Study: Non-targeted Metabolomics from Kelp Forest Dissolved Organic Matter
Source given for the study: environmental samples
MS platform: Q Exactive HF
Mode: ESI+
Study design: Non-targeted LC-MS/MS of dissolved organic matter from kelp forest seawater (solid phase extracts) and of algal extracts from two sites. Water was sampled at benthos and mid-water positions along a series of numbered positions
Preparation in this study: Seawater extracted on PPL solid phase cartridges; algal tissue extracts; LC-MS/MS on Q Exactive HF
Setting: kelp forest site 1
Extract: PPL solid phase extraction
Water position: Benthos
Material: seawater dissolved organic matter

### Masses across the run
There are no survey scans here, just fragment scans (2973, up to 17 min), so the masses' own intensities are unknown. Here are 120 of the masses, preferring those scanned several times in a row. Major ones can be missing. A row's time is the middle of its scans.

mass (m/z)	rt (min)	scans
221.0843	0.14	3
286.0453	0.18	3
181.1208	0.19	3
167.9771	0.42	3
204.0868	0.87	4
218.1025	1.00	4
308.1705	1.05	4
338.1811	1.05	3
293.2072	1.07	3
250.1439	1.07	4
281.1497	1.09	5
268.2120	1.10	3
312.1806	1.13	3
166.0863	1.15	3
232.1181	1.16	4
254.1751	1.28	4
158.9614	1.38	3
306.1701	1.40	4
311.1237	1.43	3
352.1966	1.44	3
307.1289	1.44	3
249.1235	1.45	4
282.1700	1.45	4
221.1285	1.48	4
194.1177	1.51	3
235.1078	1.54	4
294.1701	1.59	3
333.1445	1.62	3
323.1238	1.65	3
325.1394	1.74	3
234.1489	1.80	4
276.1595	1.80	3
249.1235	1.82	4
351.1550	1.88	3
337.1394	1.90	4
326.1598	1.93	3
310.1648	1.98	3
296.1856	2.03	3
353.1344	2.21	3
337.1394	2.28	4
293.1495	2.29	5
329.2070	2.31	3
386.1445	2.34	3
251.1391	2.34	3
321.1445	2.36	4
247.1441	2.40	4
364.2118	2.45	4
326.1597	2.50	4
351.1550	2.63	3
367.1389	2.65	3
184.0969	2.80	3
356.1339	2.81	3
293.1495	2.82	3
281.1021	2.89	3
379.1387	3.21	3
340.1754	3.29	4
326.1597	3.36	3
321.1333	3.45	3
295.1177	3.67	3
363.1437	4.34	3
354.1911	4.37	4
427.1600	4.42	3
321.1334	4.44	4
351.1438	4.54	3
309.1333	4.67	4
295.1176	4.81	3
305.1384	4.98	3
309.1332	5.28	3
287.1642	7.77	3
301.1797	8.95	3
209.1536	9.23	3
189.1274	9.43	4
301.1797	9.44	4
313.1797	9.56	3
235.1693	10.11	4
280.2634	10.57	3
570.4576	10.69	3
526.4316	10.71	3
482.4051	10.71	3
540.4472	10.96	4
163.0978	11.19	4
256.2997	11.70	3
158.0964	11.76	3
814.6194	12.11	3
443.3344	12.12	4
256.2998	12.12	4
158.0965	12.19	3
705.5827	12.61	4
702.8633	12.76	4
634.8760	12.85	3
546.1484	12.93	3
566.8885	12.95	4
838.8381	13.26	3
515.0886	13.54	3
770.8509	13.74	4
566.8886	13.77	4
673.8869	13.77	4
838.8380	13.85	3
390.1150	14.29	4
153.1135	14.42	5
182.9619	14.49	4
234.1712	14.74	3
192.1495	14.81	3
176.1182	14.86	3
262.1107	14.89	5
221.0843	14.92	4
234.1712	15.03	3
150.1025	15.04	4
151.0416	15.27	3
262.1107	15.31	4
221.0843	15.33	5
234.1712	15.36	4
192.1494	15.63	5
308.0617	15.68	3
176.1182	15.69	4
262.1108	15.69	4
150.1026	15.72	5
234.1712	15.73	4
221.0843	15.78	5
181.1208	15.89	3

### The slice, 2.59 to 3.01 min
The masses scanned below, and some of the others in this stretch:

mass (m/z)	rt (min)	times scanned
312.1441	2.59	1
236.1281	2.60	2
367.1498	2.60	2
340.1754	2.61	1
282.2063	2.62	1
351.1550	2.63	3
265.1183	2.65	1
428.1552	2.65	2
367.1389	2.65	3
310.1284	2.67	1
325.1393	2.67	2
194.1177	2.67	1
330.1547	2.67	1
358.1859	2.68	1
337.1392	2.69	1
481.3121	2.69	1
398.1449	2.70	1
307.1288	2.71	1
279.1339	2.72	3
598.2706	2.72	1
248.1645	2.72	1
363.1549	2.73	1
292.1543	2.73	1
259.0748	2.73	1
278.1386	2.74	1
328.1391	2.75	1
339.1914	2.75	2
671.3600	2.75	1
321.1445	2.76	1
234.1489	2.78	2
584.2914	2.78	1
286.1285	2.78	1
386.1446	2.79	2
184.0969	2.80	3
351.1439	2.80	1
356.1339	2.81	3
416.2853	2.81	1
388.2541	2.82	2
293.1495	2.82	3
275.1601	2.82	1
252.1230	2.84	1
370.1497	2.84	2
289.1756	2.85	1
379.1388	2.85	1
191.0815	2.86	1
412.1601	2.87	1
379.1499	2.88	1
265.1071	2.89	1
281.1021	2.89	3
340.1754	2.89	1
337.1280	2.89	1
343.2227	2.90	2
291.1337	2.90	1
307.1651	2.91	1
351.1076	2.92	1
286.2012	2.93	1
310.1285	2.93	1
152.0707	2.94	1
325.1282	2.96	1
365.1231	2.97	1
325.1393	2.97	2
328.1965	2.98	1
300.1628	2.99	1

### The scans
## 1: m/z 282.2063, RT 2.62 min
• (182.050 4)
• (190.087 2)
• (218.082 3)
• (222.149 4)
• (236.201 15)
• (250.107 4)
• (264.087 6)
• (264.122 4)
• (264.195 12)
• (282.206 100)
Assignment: Composition C16H28NO3+; not identified further.

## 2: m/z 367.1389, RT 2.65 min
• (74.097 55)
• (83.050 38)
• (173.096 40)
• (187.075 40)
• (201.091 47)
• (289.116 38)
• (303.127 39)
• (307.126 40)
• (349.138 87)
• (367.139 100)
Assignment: Tentative composition C18H23O8+. Confidence 0.53.
Assigned peaks:
- 83.050 C5H7O+
- 173.096 C12H13O+
- 187.075 C12H11O2+
- 201.091 C13H13O2+
- 367.139 precursor

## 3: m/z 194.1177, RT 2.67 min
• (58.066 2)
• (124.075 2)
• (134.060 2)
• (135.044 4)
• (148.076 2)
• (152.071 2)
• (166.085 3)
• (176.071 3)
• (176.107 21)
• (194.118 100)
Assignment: Likely formula C11H15NO2 ([M+H]+, ion C11H16NO2+). Confidence 0.82.
Assigned peaks:
- 58.066 C3H8N+
- 124.075 C7H10NO+ (C4H6O lost)
- 134.060 C8H8NO+ (C3H8O lost)
- 135.044 C8H7O2+ (C3H9N lost)
- 148.076 C9H10NO+ (C2H6O lost)
- 152.071 C8H10NO2+ (C3H6 lost)
- 176.107 C11H14NO+ (H2O lost)
- 194.118 precursor

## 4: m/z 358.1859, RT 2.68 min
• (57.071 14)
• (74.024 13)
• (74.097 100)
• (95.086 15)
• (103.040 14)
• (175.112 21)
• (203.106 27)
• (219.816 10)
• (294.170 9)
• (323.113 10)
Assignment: Tentative composition C17H28NO7+. Confidence 0.82.
Assigned peaks:
- 57.071 C4H9+
- 74.024 C2H4NO2+
- 74.097 C4H12N+
- 95.086 C7H11+
- 103.040 C4H7O3+
- 175.112 C12H15O+

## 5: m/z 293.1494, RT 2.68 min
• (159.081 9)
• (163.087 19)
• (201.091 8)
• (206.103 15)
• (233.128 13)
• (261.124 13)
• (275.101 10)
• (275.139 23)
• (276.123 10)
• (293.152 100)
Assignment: Composition C15H21N2O4+; not identified further. Confidence 0.99.
Possible structures for C15H20N2O4 [M+H]+ (probability):
- 0.08 Bripiodionen, CC(C)C1OC(=C2C(=O)C(CC(N)=O)N=C2O)C=CC1C
- 0.08 Epiderstatin, CC1CC(C)C(O)=NC1=CC(=O)CC1CC(=O)N=C(O)C1
- 0.84 something else
Assigned peaks:
- 159.081 C11H11O+
- 163.087 C9H11N2O+
- 201.091 C13H13O2+ (C2H8N2O2 lost)
- 233.128 C13H17N2O2+ (C2H4O2 lost)
- 261.124 C14H17N2O3+ (CH4O lost)
- 276.123 C15H18NO4+ (NH3 lost)
- 293.152 precursor

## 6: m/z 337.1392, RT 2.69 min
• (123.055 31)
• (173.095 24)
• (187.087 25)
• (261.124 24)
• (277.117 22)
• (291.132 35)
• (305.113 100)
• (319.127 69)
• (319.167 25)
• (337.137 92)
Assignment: Neutral losses: CH4O to 305.113. By mass alone: 123.055 C6H7N2O+.

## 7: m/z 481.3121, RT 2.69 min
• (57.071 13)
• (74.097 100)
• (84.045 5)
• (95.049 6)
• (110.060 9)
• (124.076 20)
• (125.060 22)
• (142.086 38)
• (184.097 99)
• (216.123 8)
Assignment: Formula candidates: C22H45N2O9+ 0.31. By mass alone: 142.086 C7H12NO2+, 125.060 C7H9O2+, 124.076 C7H10NO+, 110.060 C6H8NO+, 95.049 C6H7O+, 84.045 C4H6NO+, 74.097 C4H12N+.

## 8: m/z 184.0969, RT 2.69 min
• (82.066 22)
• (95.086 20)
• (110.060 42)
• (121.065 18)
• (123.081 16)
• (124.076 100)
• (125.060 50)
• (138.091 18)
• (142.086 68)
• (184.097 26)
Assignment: Composition C9H14NO3+; not identified further. Confidence 1.00.
Assigned peaks:
- 82.066 C5H8N+
- 95.086 C7H11+ (C2H3NO3 lost)
- 110.060 C6H8NO+ (C3H6O2 lost)
- 121.065 C8H9O+ (CH5NO2 lost)
- 123.081 C8H11O+ (CH3NO2 lost)
- 124.076 C7H10NO+ (C2H4O2 lost)
- 125.060 C7H9O2+ (C2H5NO lost)
- 138.091 C8H12NO+ (CH2O2 lost)
- 142.086 C7H12NO2+ (C2H2O lost)
- 184.097 precursor

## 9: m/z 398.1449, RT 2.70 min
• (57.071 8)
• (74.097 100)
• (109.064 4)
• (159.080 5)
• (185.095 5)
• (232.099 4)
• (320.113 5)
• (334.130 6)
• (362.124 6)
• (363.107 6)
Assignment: Tentative composition C18H24NO9+. Another ion of the same compound would help confirm this. Confidence 0.56.
Assigned peaks:
- 57.071 C4H9+
- 74.097 C4H12N+
- 109.064 C7H9O+
- 159.080 C11H11O+
- 320.113 C16H18NO6+ (C2H6O3 lost)
- 334.130 C17H20NO6+ (CH2O2 + H2O lost)
- 362.124 C18H20NO7+ (2 H2O lost)

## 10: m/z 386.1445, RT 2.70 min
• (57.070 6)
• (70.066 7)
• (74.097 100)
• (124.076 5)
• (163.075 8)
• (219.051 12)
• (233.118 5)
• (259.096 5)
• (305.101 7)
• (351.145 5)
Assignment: Tentative composition C17H24NO9+. Confidence 0.81.
Assigned peaks:
- 57.070 C4H9+
- 163.075 C10H11O2+
- 219.051 C8H11O7+
- 233.118 C14H17O3+

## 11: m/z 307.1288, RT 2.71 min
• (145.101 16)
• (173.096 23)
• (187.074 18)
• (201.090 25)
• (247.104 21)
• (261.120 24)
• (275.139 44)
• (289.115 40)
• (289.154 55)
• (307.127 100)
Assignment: By mass alone: 173.096 C12H13O+.

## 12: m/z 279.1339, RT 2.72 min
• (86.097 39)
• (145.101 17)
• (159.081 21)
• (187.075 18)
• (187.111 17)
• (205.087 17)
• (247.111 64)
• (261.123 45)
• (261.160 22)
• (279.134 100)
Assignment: Tentative composition C14H19N2O4+. Confidence 0.90.
Assigned peaks:
- 86.097 C5H12N+
- 145.101 C11H13+
- 159.081 C11H11O+
- 187.075 C12H11O2+ (C2H8N2O2 lost)
- 205.087 C12H13O3+ (C2H6N2O lost)
- 279.134 precursor

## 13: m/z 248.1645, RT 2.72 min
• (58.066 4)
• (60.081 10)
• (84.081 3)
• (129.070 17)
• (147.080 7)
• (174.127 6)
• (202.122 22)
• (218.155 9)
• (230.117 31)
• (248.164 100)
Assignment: Composition C15H22NO2+; not identified further. Confidence 0.98.
Assigned peaks:
- 58.066 C3H8N+
- 60.081 C3H10N+
- 84.081 C5H10N+
- 129.070 C10H9+
- 147.080 C10H11O+
- 174.127 C12H16N+ (C3H6O2 lost)
- 202.122 C13H16NO+ (C2H6O lost)
- 218.155 C14H20NO+ (CH2O lost)
- 248.164 precursor

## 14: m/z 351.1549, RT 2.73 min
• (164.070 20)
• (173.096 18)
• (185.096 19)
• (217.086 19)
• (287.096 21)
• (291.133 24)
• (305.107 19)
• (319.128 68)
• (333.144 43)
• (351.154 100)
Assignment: Tentative composition C17H23N2O6+. This scan alone may not settle the call. Confidence 0.79.
Assigned peaks:
- 173.096 C12H13O+
- 185.096 C13H13O+
- 217.086 C13H13O3+
- 351.154 precursor

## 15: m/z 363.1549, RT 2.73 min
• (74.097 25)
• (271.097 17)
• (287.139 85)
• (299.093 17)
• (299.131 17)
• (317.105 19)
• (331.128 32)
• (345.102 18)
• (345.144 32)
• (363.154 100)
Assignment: By mass alone: 74.097 C4H12N+.

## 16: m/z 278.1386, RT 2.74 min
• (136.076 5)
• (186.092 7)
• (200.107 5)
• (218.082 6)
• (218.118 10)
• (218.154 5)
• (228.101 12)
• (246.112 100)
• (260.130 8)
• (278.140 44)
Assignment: Likely formula C15H19NO4 ([M+H]+, ion C15H20NO4+). Confidence 0.83.
Assigned peaks:
- 136.076 C8H10NO+
- 186.092 C12H12NO+ (C3H8O3 lost)
- 200.107 C13H14NO+ (C2H6O3 lost)
- 218.082 C12H12NO3+ (C3H8O lost)
- 218.118 C13H16NO2+ (C2H4O2 lost)
- 246.112 C14H16NO3+ (CH4O lost)
- 260.130 C15H18NO3+ (H2O lost)
- 278.140 precursor

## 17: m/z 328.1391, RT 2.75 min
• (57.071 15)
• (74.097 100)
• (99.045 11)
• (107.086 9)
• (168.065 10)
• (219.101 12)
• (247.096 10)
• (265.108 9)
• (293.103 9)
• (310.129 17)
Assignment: Composition C15H22NO7+; not identified further. Confidence 0.98.
Possible structures for C15H21NO7 [M+H]+ (probability):
- 0.30 Sesbanimide A, C=C1COC(O)(C2OCOC(C3CC(=O)NC(=O)C3)C2O)C1C
- 0.07 Sesbanimide D, C=C(CO)C(C)C(=O)C1OCOC(C2CC(=O)NC(=O)C2)C1O
- 0.04 C=C1CC(C)C(O)(C2OCOC(C3CC(=O)N=C(O)C3)C2O)O1
- 0.59 something else
Assigned peaks:
- 57.071 C4H9+
- 74.097 C4H12N+
- 99.045 C5H7O2+
- 107.086 C8H11+
- 168.065 C8H10NO3+
- 219.101 C13H15O3+
- 265.108 C14H17O5+ (CH5NO2 lost)
- 293.103 C15H17O6+ (H2O + NH3 lost)
- 310.129 C15H20NO6+ (H2O lost)

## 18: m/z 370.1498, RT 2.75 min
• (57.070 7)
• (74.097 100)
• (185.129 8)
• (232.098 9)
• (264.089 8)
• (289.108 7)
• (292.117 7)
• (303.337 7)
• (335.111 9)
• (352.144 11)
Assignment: Tentative composition C17H24NO8+. This scan alone may not settle the call. Confidence 0.88.
Assigned peaks:
- 57.070 C4H9+
- 74.097 C4H12N+
- 232.098 C13H14NO3+
- 289.108 C16H17O5+

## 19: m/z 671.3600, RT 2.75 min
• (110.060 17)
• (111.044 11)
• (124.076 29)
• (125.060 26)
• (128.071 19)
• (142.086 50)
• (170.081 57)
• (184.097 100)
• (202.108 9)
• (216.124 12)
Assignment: By mass alone: 170.081 C8H12NO3+, 142.086 C7H12NO2+, 128.071 C6H10NO2+, 125.060 C7H9O2+, 124.076 C7H10NO+, 111.044 C6H7O2+, 110.060 C6H8NO+.

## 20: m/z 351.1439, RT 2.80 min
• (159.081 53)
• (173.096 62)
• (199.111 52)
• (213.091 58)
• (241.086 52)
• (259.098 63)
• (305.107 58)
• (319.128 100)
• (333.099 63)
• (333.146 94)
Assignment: Likely formula C18H22O7 ([M+H]+, ion C18H23O7+). Confidence 0.76.
Assigned peaks:
- 159.081 C11H11O+
- 173.096 C12H13O+
- 213.091 C14H13O2+
- 241.086 C15H13O3+
- 259.098 C15H15O4+ (C3H8O3 lost)

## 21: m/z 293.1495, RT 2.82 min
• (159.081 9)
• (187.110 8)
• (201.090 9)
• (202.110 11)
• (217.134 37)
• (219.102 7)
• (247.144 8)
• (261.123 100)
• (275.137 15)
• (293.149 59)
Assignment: Composition C15H21N2O4+; not identified further. Confidence 0.97.
Assigned peaks:
- 159.081 C11H11O+
- 202.110 C12H14N2O+•
- 217.134 C13H17N2O+ (C2H4O3 lost)
- 219.102 C13H15O3+ (C2H6N2O lost)
- 261.123 C14H17N2O3+ (CH4O lost)
- 293.149 precursor

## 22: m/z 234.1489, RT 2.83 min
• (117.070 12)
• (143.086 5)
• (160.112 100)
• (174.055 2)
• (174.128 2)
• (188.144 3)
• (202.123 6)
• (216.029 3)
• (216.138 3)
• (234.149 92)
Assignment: Composition C14H20NO2+; not identified further. Confidence 1.00.
Assigned peaks:
- 117.070 C9H9+
- 143.086 C11H11+ (C3H9NO2 lost)
- 160.112 C11H14N+ (C3H6O2 lost)
- 202.123 C13H16NO+ (CH4O lost)
- 234.149 precursor

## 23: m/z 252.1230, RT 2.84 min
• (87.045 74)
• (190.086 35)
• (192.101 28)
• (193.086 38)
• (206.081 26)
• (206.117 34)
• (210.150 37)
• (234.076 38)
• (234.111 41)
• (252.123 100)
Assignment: Likely formula C13H17NO4 ([M+H]+, ion C13H18NO4+). Confidence 0.80.
Assigned peaks:
- 87.045 C4H7O2+
- 193.086 C11H13O3+ (C2H5NO lost)
- 206.081 C11H12NO3+ (C2H6O lost)
- 252.123 precursor

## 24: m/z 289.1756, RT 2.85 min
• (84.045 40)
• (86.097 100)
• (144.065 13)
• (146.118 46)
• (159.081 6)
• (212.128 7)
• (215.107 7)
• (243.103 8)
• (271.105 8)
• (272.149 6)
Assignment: Likely formula C13H24N2O5 ([M+H]+, ion C13H25N2O5+). Confidence 0.92.
Assigned peaks:
- 84.045 C4H6NO+
- 86.097 C5H12N+
- 144.065 C6H10NO3+
- 146.118 C7H16NO2+
- 159.081 C11H11O+
- 212.128 C11H18NO3+ (C2H7NO2 lost)
- 272.149 C13H22NO5+ (NH3 lost)

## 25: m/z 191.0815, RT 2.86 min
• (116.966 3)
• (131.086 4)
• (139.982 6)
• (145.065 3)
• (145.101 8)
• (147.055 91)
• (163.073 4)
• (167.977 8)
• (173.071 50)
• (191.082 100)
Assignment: Composition C10H11N2O2+; not identified further. Confidence 1.00.
Assigned peaks:
- 147.055 C8H7N2O+ (C2H4O lost)
- 173.071 C10H9N2O+ (H2O lost)
- 191.082 precursor

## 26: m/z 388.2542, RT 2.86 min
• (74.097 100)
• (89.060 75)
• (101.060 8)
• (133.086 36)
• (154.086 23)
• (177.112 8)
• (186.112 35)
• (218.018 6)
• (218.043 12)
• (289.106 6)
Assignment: Composition C16H38NO9+; not identified further. Confidence 0.91.
Assigned peaks:
- 89.060 C4H9O2+
- 101.060 C5H9O2+
- 133.086 C6H13O3+
- 154.086 C8H12NO2+
- 177.112 C8H17O4+
- 186.112 C9H16NO3+

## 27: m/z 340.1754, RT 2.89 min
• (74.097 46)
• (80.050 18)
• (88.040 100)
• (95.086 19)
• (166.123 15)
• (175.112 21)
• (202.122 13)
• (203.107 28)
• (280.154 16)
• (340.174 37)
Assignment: Composition C17H26NO6+; not identified further. Confidence 0.99.
Assigned peaks:
- 74.097 C4H12N+
- 80.050 C5H6N+
- 88.040 C3H6NO2+
- 95.086 C7H11+
- 166.123 C10H16NO+
- 175.112 C12H15O+
- 203.107 C13H15O2+
- 280.154 C15H22NO4+ (C2H4O2 lost)
- 340.174 precursor

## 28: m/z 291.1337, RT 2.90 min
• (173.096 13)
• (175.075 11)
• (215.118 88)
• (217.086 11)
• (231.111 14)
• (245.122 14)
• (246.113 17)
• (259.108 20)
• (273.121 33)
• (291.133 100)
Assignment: Composition C15H19N2O4+; not identified further. Confidence 0.99.
Assigned peaks:
- 173.096 C12H13O+
- 175.075 C11H11O2+
- 215.118 C13H15N2O+ (C2H4O3 lost)
- 217.086 C13H13O3+ (C2H6N2O lost)
- 246.113 C14H16NO3+ (CH3NO lost)
- 259.108 C14H15N2O3+ (CH4O lost)
- 291.133 precursor

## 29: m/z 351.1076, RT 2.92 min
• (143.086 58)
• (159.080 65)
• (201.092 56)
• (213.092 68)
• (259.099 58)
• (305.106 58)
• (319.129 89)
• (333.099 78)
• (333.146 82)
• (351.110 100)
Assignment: Likely formula C17H18O8 ([M+H]+, ion C17H19O8+). Confidence 0.75.
Assigned peaks:
- 143.086 C11H11+
- 159.080 C11H11O+
- 201.092 C13H13O2+
- 213.092 C14H13O2+
- 351.110 precursor

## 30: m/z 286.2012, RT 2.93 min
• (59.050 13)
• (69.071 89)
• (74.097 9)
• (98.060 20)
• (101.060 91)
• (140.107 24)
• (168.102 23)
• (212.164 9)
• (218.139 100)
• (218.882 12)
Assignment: Composition C15H28NO4+; not identified further. Confidence 0.95.
Assigned peaks:
- 59.050 C3H7O+
- 69.071 C5H9+
- 74.097 C4H12N+
- 98.060 C5H8NO+
- 101.060 C5H9O2+
- 140.107 C8H14NO+
- 168.102 C9H14NO2+
- 212.164 C12H22NO2+ (C3H6O2 lost)
- 218.139 C10H20NO4+ (C5H8 lost)

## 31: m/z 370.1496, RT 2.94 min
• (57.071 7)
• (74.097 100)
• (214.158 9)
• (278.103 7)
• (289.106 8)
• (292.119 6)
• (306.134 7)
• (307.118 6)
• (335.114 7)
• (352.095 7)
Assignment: Tentative composition C17H24NO8+. Confidence 0.90.
Assigned peaks:
- 57.071 C4H9+
- 74.097 C4H12N+
- 278.103 C14H16NO5+ (C3H8O3 lost)
- 292.119 C15H18NO5+ (C2H6O3 lost)
- 306.134 C16H20NO5+ (CH2O2 + H2O lost)
- 307.118 C16H19O6+ (CH5NO2 lost)
- 335.114 C17H19O7+ (H2O + NH3 lost)

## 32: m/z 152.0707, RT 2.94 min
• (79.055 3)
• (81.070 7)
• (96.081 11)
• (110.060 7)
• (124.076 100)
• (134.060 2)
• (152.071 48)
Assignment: Composition C8H10NO2+; not identified further. Confidence 1.00.
Assigned peaks:
- 81.070 C6H9+ (C2HNO2 lost)
- 96.081 C6H10N+ (C2O2 lost)
- 110.060 C6H8NO+ (C2H2O lost)
- 124.076 C7H10NO+ (CO lost)
- 152.071 precursor

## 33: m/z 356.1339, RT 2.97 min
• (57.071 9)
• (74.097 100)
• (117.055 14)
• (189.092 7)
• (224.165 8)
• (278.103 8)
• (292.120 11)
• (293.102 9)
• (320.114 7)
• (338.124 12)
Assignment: Tentative composition C16H22NO8+. Confidence 0.76.
Assigned peaks:
- 57.071 C4H9+
- 74.097 C4H12N+
- 117.055 C5H9O3+
- 189.092 C12H13O2+
- 224.165 C13H22NO2+
- 278.103 C14H16NO5+ (C2H6O3 lost)
- 293.102 C15H17O6+ (CH5NO2 lost)
- 320.114 C16H18NO6+ (2 H2O lost)
- 338.124 C16H20NO7+ (H2O lost)

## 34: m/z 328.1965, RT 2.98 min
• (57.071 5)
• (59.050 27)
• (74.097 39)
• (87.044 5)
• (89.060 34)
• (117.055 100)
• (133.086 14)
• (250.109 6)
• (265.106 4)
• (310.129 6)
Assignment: Composition C13H30NO8+; not identified further. Confidence 1.00.
Assigned peaks:
- 57.071 C4H9+
- 59.050 C3H7O+
- 87.044 C4H7O2+
- 89.060 C4H9O2+
- 117.055 C5H9O3+
- 133.086 C6H13O3+

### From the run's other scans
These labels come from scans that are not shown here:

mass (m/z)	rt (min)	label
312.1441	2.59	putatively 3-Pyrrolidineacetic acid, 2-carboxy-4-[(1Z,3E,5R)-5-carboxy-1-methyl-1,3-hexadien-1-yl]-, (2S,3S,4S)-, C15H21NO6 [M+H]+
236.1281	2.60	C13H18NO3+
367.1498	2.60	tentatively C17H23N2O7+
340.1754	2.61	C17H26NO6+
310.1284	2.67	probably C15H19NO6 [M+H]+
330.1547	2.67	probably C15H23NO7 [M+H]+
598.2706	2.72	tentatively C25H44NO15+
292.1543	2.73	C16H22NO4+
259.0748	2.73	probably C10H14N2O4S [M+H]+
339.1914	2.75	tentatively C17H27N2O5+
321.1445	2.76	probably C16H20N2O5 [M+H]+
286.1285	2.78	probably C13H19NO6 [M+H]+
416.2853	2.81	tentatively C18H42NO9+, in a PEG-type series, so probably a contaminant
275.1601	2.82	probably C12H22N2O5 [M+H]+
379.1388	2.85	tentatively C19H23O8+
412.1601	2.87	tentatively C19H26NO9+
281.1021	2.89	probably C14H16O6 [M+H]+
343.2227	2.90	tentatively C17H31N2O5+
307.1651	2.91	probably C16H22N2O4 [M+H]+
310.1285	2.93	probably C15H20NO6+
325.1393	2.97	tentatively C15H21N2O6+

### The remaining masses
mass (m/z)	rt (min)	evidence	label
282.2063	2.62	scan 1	probably C16H28NO3+
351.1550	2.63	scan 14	tentatively C17H23N2O6+
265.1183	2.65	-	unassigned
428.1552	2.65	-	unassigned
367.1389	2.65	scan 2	tentatively C18H23O8+
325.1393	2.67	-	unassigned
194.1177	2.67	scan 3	probably C11H15NO2 [M+H]+
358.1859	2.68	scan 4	tentatively C17H28NO7+
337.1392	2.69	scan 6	unassigned
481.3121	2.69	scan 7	unassigned
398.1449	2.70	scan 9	tentatively C18H24NO9+
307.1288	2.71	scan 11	unassigned
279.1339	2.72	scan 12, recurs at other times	tentatively C14H19N2O4+ (perhaps background, or a peak's tail)
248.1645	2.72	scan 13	C15H22NO2+
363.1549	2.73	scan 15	unassigned
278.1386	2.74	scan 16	probably C15H19NO4 [M+H]+
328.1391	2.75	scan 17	C15H22NO7+
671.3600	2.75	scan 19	unassigned
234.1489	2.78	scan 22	C14H20NO2+
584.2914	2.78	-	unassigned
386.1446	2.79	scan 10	tentatively C17H24NO9+
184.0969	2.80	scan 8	C9H14NO3+
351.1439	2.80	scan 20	probably C18H22O7 [M+H]+
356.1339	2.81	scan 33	tentatively C16H22NO8+
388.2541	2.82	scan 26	C16H38NO9+
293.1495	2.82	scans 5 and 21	C15H21N2O4+
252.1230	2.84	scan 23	probably C13H17NO4 [M+H]+
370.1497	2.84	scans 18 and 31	tentatively C17H24NO8+
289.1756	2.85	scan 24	probably C13H24N2O5 [M+H]+
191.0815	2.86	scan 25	C10H11N2O2+
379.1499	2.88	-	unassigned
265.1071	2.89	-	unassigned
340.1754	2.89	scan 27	C17H26NO6+
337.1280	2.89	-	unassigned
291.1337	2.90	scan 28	C15H19N2O4+
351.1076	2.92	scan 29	probably C17H18O8 [M+H]+
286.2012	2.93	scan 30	C15H28NO4+
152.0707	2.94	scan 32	C8H10NO2+
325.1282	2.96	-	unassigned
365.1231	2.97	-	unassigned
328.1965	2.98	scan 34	C13H30NO8+
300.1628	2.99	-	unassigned